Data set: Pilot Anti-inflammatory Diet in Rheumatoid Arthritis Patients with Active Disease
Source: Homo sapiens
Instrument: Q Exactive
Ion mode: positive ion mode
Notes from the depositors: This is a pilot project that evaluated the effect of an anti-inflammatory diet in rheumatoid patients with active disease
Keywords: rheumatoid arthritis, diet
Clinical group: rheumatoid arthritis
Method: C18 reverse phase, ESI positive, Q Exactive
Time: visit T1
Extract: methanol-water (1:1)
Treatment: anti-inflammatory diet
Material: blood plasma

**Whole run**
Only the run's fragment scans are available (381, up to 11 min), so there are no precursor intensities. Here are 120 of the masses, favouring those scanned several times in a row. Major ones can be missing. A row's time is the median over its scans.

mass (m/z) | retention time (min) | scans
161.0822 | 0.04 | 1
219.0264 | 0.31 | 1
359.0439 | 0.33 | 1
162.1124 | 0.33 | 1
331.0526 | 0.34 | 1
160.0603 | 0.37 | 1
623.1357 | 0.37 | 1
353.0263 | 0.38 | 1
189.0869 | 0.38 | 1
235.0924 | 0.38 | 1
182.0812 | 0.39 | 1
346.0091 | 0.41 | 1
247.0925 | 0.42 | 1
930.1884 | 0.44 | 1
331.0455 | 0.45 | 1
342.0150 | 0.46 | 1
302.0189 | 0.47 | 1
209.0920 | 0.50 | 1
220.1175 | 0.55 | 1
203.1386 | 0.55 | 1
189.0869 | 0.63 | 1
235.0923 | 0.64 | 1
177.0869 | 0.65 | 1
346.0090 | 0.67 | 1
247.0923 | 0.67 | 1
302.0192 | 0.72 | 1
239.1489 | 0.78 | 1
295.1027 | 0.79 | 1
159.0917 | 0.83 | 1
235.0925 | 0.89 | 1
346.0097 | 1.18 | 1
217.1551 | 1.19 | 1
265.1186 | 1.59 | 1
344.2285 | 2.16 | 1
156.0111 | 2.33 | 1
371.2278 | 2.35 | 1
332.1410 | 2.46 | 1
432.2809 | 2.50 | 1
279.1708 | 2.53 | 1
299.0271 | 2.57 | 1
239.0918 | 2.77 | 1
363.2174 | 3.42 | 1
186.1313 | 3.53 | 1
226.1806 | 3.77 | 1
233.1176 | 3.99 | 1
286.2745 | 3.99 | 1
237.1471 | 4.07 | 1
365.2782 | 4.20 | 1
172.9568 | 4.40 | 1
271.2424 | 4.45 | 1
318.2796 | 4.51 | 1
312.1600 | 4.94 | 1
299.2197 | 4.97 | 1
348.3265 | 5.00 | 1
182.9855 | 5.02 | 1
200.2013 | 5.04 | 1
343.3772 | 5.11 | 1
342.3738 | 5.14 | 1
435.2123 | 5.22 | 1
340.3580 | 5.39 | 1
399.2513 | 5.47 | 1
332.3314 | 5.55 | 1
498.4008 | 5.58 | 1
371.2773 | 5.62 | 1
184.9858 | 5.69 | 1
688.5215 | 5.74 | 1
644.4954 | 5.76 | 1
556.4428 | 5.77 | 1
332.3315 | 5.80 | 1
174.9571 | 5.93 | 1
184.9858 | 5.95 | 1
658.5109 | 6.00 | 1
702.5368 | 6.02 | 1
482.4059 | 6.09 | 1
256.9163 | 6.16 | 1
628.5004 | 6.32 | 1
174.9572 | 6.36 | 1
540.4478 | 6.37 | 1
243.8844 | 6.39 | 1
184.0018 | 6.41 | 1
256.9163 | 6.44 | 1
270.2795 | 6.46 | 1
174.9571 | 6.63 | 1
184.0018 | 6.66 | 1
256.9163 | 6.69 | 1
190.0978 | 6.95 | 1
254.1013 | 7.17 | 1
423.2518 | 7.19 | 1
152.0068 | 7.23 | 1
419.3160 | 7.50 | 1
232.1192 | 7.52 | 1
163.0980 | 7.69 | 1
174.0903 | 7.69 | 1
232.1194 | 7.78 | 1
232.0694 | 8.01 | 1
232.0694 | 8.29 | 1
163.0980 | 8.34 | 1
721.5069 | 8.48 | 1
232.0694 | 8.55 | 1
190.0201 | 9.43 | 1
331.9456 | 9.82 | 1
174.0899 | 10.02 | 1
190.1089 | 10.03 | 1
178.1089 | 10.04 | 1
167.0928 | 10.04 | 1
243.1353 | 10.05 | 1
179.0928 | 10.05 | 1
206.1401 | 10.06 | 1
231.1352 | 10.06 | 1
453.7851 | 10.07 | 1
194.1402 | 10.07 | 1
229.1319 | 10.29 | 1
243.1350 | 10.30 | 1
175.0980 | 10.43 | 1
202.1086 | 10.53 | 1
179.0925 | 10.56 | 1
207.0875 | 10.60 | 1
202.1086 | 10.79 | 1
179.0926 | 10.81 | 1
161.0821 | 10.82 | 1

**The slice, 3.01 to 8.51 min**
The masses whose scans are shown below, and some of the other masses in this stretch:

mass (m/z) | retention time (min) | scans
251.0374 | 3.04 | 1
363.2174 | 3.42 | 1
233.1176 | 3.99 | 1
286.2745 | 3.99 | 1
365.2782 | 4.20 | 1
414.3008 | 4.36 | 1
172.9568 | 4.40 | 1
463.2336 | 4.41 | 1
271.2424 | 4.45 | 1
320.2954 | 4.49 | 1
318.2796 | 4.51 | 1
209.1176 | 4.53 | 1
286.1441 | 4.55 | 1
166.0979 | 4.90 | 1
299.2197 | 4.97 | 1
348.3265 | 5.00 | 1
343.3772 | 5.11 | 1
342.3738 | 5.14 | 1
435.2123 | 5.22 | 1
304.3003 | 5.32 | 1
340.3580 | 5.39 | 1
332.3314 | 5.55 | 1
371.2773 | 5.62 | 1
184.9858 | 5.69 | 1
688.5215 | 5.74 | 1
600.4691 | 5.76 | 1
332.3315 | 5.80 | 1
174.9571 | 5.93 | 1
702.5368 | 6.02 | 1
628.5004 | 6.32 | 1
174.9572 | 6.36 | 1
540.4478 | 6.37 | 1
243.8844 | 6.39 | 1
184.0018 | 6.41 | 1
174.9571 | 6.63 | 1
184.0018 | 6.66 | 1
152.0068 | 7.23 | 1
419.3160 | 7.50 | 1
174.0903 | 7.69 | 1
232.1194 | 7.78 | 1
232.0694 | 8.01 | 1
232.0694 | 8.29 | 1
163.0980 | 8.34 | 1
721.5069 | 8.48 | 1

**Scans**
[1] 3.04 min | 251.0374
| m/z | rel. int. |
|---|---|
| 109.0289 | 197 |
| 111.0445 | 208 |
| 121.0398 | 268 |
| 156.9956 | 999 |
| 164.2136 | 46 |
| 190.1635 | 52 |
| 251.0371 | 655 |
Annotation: [M+H]+ of C12H10O4S, probably Bisphenol S, O=S(=O)(c1ccc(O)cc1)c1ccc(O)cc1. Class: Benzene and substituted derivatives.
Chance of each structure for C12H10O4S [M+H]+:
- 78% Bisphenol S, O=S(=O)(c1ccc(O)cc1)c1ccc(O)cc1
- 22% none of these
Fragment ions:
- 109.0289 C6H5O2+
- 111.0445 C6H7O2+
- 156.9956 C6H5O3S+ from *S(=O)(=O)c1ccc(O)cc1
- 251.0371 C12H11O4S+ precursor

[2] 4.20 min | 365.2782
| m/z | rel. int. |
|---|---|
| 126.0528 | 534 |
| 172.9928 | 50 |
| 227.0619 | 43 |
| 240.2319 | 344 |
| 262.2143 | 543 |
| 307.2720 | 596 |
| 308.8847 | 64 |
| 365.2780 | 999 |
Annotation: [M+Na]+ of C19H38N2O3: Lauramidopropyl betaine, CCCCCCCCCCCC(=O)NCCC[N+](C)(C)CC(=O)[O-], or an isomer much like it.
Fragment ions:
- 126.0528 C4H9NNaO2+
- 262.2143 C15H29NNaO+
- 307.2720 C17H36N2NaO+ (C2H2O2 lost)
- 365.2780 C19H38N2NaO3+ precursor

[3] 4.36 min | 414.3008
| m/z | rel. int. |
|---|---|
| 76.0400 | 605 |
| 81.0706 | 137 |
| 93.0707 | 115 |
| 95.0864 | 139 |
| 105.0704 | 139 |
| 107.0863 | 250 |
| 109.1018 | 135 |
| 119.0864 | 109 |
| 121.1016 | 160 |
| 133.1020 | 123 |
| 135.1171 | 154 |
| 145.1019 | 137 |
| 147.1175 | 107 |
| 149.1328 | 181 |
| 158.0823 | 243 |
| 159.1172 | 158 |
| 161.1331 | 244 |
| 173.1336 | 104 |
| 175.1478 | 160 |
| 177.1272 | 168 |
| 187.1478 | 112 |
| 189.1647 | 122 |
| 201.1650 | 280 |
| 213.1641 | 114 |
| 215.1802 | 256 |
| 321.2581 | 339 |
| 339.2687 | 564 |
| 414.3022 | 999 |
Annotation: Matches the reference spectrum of Glycoursodeoxycholic acid. Formula C26H43NO5, ion [M+H-2H2O]+, structure OC1CC2CC(O)CCC2(C)C2CCC3(C)C(C(C)CCC(=O)NCC(=O)O)CCC3C12. Alternative with the same formula: glycodeoxycholic acid (CC(CCC(=O)NCC(=O)O)C1CCC2C3CCC4CC(O)CCC4(C)C3CC(O)C12C).
Fragment ions:
- 76.0400 C2H6NO2+
- 81.0706 C6H9+
- 93.0707 C7H9+
- 95.0864 C7H11+
- 105.0704 C8H9+
- 107.0863 C8H11+
- 109.1018 C8H13+
- 119.0864 C9H11+
- 121.1016 C9H13+
- 133.1020 C10H13+
- 135.1171 C10H15+
- 145.1019 C11H13+
- 147.1175 C11H15+
- 149.1328 C11H17+
- 158.0823 C7H12NO3+
- 159.1172 C12H15+
- 161.1331 C12H17+
- 173.1336 C13H17+
- 175.1478 C13H19+
- 177.1272 C12H17O+
- 187.1478 C14H19+
- 189.1647 C14H21+
- 201.1650 C15H21+
- 213.1641 C16H21+
- 215.1802 C16H23+
- 321.2581 C24H33+ (C2H7NO3 lost)
- 339.2687 C24H35O+ (C2H5NO2 lost)
- 414.3022 C26H40NO3+ precursor

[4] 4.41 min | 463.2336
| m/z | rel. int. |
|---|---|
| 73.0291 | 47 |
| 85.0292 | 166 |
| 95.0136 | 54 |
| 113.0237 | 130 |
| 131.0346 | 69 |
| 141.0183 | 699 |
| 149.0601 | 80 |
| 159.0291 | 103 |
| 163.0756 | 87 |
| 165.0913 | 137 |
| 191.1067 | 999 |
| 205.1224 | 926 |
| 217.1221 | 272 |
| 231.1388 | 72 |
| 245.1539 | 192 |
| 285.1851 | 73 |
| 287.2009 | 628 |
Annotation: The ion is C25H35O8+.
Fragment ions:
- 73.0291 C3H5O2+
- 85.0292 C4H5O2+
- 95.0136 C5H3O2+
- 113.0237 C5H5O3+
- 131.0346 C5H7O4+
- 141.0183 C6H5O4+
- 149.0601 C9H9O2+
- 159.0291 C6H7O5+
- 163.0756 C10H11O2+
- 165.0913 C10H13O2+
- 191.1067 C12H15O2+
- 205.1224 C13H17O2+
- 217.1221 C14H17O2+
- 231.1388 C15H19O2+
- 245.1539 C16H21O2+
- 285.1851 C19H25O2+
- 287.2009 C19H27O2+

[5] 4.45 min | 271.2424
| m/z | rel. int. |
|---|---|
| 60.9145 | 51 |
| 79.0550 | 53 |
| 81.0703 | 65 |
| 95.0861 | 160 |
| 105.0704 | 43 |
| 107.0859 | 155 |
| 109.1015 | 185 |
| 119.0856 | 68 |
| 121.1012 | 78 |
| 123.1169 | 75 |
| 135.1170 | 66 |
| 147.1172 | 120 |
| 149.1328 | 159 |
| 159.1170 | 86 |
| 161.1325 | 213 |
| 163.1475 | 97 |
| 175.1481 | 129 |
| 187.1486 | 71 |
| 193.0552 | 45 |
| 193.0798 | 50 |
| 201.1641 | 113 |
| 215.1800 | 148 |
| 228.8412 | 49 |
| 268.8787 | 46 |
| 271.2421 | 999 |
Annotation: The ion is C20H31+.
Fragment ions:
- 79.0550 C6H7+
- 81.0703 C6H9+
- 95.0861 C7H11+
- 105.0704 C8H9+
- 107.0859 C8H11+
- 109.1015 C8H13+
- 119.0856 C9H11+
- 121.1012 C9H13+
- 123.1169 C9H15+
- 135.1170 C10H15+
- 147.1172 C11H15+
- 149.1328 C11H17+
- 159.1170 C12H15+
- 161.1325 C12H17+
- 175.1481 C13H19+ (C7H12 lost)
- 187.1486 C14H19+ (C6H12 lost)
- 201.1641 C15H21+ (C5H10 lost)
- 215.1800 C16H23+ (C4H8 lost)
- 271.2421 C20H31+ precursor

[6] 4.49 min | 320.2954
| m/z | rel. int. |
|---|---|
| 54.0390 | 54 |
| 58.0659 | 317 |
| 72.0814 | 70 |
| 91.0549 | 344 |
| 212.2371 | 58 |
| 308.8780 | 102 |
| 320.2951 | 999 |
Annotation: Likely formula C21H37NO ([M+H]+, ion C21H38NO+). Class: Benzene and substituted derivatives.
Fragment ions:
- 58.0659 C3H8N+
- 72.0814 C4H10N+
- 91.0549 C7H7+
- 212.2371 C14H30N+
- 320.2951 C21H38NO+ precursor

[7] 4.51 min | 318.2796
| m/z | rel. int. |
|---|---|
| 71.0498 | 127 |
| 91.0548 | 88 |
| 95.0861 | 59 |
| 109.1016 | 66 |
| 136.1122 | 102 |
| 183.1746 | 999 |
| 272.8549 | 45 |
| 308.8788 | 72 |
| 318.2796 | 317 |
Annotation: The ion is C21H36NO+. Class: Benzene and substituted derivatives.
Fragment ions:
- 71.0498 C4H7O+
- 91.0548 C7H7+
- 95.0861 C7H11+
- 109.1016 C8H13+
- 136.1122 C9H14N+
- 183.1746 C12H23O+
- 318.2796 C21H36NO+ precursor

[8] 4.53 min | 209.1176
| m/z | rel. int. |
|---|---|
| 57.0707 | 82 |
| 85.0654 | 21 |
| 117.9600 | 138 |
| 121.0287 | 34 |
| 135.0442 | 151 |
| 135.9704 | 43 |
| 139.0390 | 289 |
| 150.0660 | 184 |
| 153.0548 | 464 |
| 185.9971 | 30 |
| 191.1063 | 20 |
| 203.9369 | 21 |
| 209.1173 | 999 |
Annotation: Likely formula C12H16O3 ([M+H]+, ion C12H17O3+).
Fragment ions:
- 57.0707 C4H9+
- 85.0654 C5H9O+
- 121.0287 C7H5O2+ (C5H12O lost)
- 135.0442 C8H7O2+ (C4H10O lost)
- 139.0390 C7H7O3+ (C5H10 lost)
- 153.0548 C8H9O3+ (C4H8 lost)
- 191.1063 C12H15O2+ (H2O lost)
- 209.1173 C12H17O3+ precursor

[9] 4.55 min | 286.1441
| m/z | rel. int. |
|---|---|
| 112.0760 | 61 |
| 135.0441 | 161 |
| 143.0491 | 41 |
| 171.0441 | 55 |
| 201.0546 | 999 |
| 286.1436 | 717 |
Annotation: Piperine, C17H19NO3, [M+H]+, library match (level 2). SMILES c1(C=CC=CC(=O)N2CCCCC2)ccc2c(c1)OCO2. Belongs to Alkaloids and derivatives.
Fragment ions:
- 112.0760 C6H10NO+ from *C(=O)N1CCCCC1
- 135.0441 C8H7O2+
- 143.0491 C10H7O+
- 171.0441 C11H7O2+
- 201.0546 C12H9O3+ from *C(=O)C=CC=Cc1ccc2c(c1)OCO2
- 286.1436 C17H20NO3+ precursor

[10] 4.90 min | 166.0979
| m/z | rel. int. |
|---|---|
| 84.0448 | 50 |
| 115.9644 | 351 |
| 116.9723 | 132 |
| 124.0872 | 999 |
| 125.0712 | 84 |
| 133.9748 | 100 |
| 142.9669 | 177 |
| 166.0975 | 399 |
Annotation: Likely formula C8H11N3O ([M+H]+, ion C8H12N3O+).
Fragment ions:
- 84.0448 C4H6NO+ (C4H6N2 lost)
- 124.0872 C6H10N3+ (C2H2O lost)
- 125.0712 C6H9N2O+ (C2H3N lost)
- 166.0975 C8H12N3O+ precursor

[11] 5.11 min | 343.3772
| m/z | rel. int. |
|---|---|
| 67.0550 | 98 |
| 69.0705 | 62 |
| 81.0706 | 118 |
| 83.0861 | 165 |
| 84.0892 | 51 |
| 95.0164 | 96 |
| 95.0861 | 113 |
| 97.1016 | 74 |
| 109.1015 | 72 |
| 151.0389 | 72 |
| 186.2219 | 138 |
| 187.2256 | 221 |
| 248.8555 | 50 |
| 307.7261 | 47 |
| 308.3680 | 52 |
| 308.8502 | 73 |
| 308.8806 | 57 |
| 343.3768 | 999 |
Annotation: Low-mass fragments fit 109.1015 C8H13+, 97.1016 C7H13+, 95.0861 C7H11+, 83.0861 C6H11+, 81.0706 C6H9+, 69.0705 C5H9+, 67.0550 C5H7+.

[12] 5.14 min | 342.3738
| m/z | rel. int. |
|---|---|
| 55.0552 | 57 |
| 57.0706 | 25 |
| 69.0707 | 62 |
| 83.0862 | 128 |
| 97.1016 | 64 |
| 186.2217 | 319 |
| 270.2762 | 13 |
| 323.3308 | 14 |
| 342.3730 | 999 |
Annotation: The ion is C22H48NO+.
Fragment ions:
- 55.0552 C4H7+
- 57.0706 C4H9+
- 69.0707 C5H9+
- 83.0862 C6H11+
- 97.1016 C7H13+
- 186.2217 C12H28N+
- 342.3730 C22H48NO+ precursor

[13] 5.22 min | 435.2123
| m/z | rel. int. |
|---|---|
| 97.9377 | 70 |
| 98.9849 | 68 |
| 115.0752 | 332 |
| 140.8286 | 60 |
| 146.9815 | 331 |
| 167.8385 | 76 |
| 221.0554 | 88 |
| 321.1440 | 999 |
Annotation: Likely formula C18H37O8P ([M+Na]+, ion C18H37NaO8P+). Class: Organic phosphoric acids and derivatives.
Chance of each structure for C18H37O8P [M+Na]+:
- 11% bis(2-butoxyethyl) 2-(4-oxobutoxy)ethyl phosphate, CCCCOCCOP(=O)(OCCOCCCC)OCCOCCCC=O
- 8% CCCCOCCOP(=O)(OCCOCCCC)OCCOC(=O)CCC (in silico)
- 3% CCCCOCCOP(=O)(OCCOCCCC)OCCOC(=O)C(C)C (in silico)
- 78% none of these
Fragment ions:
- 115.0752 C6H11O2+
- 146.9815 C2H5NaO4P+
- 221.0554 C6H15NaO5P+
- 321.1440 C12H27NaO6P+

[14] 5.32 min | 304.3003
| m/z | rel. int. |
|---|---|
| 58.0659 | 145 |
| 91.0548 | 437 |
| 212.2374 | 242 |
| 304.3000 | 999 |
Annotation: [M]+ of C21H38N: Benzododecinium, CCCCCCCCCCCC[N+](C)(C)Cc1ccccc1, or an isomer much like it.
Fragment ions:
- 58.0659 C3H8N+
- 91.0548 C7H7+
- 212.2374 C14H30N+ (C7H8 lost)
- 304.3000 C21H38N+ precursor

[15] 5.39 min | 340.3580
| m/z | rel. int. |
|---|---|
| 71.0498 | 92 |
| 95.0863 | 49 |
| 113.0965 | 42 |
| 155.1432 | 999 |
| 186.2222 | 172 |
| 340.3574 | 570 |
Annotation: The ion is C22H46NO+.
Fragment ions:
- 71.0498 C4H7O+
- 95.0863 C7H11+
- 113.0965 C7H13O+
- 155.1432 C10H19O+
- 186.2222 C12H28N+
- 340.3574 C22H46NO+ precursor

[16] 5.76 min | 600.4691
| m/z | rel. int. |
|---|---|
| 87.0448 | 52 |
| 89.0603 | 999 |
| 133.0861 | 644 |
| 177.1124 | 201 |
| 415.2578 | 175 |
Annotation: Likely Polidocanol, CCCCCCCCCCCCOCCOCCOCCOCCOCCOCCOCCOCCOCCO or a close isomer (C30H62O10, [M+NH4]+). Class: Organooxygen compounds.
Fragment ions:
- 87.0448 C4H7O2+
- 89.0603 C4H9O2+
- 133.0861 C6H13O3+
- 177.1124 C8H17O4+

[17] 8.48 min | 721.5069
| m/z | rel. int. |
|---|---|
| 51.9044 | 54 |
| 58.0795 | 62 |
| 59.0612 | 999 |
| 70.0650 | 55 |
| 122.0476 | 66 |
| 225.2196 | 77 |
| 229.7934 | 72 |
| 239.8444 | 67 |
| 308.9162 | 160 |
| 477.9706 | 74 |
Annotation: Low-mass fragments fit 70.0650 C4H8N+, 59.0612 C2H7N2+.

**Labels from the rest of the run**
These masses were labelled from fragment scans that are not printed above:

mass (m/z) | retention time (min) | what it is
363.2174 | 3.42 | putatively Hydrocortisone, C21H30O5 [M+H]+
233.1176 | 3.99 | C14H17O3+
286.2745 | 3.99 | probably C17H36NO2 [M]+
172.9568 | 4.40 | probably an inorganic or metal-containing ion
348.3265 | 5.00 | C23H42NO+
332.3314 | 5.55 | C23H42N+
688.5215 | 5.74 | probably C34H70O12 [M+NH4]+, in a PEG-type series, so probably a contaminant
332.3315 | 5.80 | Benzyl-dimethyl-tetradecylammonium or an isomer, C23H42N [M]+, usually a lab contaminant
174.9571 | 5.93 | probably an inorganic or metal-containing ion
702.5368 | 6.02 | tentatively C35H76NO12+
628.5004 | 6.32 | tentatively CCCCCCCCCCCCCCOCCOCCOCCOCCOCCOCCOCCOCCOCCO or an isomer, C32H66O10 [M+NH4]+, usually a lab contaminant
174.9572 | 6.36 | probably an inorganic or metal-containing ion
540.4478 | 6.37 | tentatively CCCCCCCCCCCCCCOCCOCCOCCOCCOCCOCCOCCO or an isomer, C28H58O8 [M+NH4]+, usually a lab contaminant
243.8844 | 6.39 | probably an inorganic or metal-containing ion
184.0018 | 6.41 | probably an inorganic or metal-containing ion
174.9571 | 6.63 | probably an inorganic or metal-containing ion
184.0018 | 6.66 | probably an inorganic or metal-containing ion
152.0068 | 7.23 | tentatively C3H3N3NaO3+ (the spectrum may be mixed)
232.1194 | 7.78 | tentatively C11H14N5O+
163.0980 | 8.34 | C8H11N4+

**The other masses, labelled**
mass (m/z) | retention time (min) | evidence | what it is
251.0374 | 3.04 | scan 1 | likely Bisphenol S, C12H10O4S [M+H]+, usually a lab contaminant
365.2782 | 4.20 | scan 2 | Lauramidopropyl betaine or an isomer, C19H38N2O3 [M+Na]+, usually a lab contaminant
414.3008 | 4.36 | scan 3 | putatively Glycoursodeoxycholic acid or an isomer, C26H43NO5 [M+H-2H2O]+
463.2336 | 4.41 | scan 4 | C25H35O8+
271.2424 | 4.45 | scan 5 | C20H31+
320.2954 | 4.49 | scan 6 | probably C21H37NO [M+H]+
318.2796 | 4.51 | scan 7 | C21H36NO+
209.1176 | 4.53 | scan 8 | probably C12H16O3 [M+H]+
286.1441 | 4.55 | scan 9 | putatively Piperine, C17H19NO3 [M+H]+
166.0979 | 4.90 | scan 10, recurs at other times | probably C8H11N3O [M+H]+ (perhaps background, or a peak's tail)
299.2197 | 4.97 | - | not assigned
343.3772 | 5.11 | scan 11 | not assigned
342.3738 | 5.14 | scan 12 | C22H48NO+
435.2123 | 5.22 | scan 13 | probably C18H37O8P [M+Na]+
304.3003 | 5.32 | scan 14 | Benzododecinium or an isomer, C21H38N [M]+, usually a lab contaminant
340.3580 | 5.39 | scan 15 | C22H46NO+
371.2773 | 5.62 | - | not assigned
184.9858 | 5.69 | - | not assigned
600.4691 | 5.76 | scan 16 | likely Polidocanol or an isomer, C30H62O10 [M+NH4]+, usually a lab contaminant
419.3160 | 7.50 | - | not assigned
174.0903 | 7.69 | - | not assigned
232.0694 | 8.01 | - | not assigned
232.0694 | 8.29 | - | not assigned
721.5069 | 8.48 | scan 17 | not assigned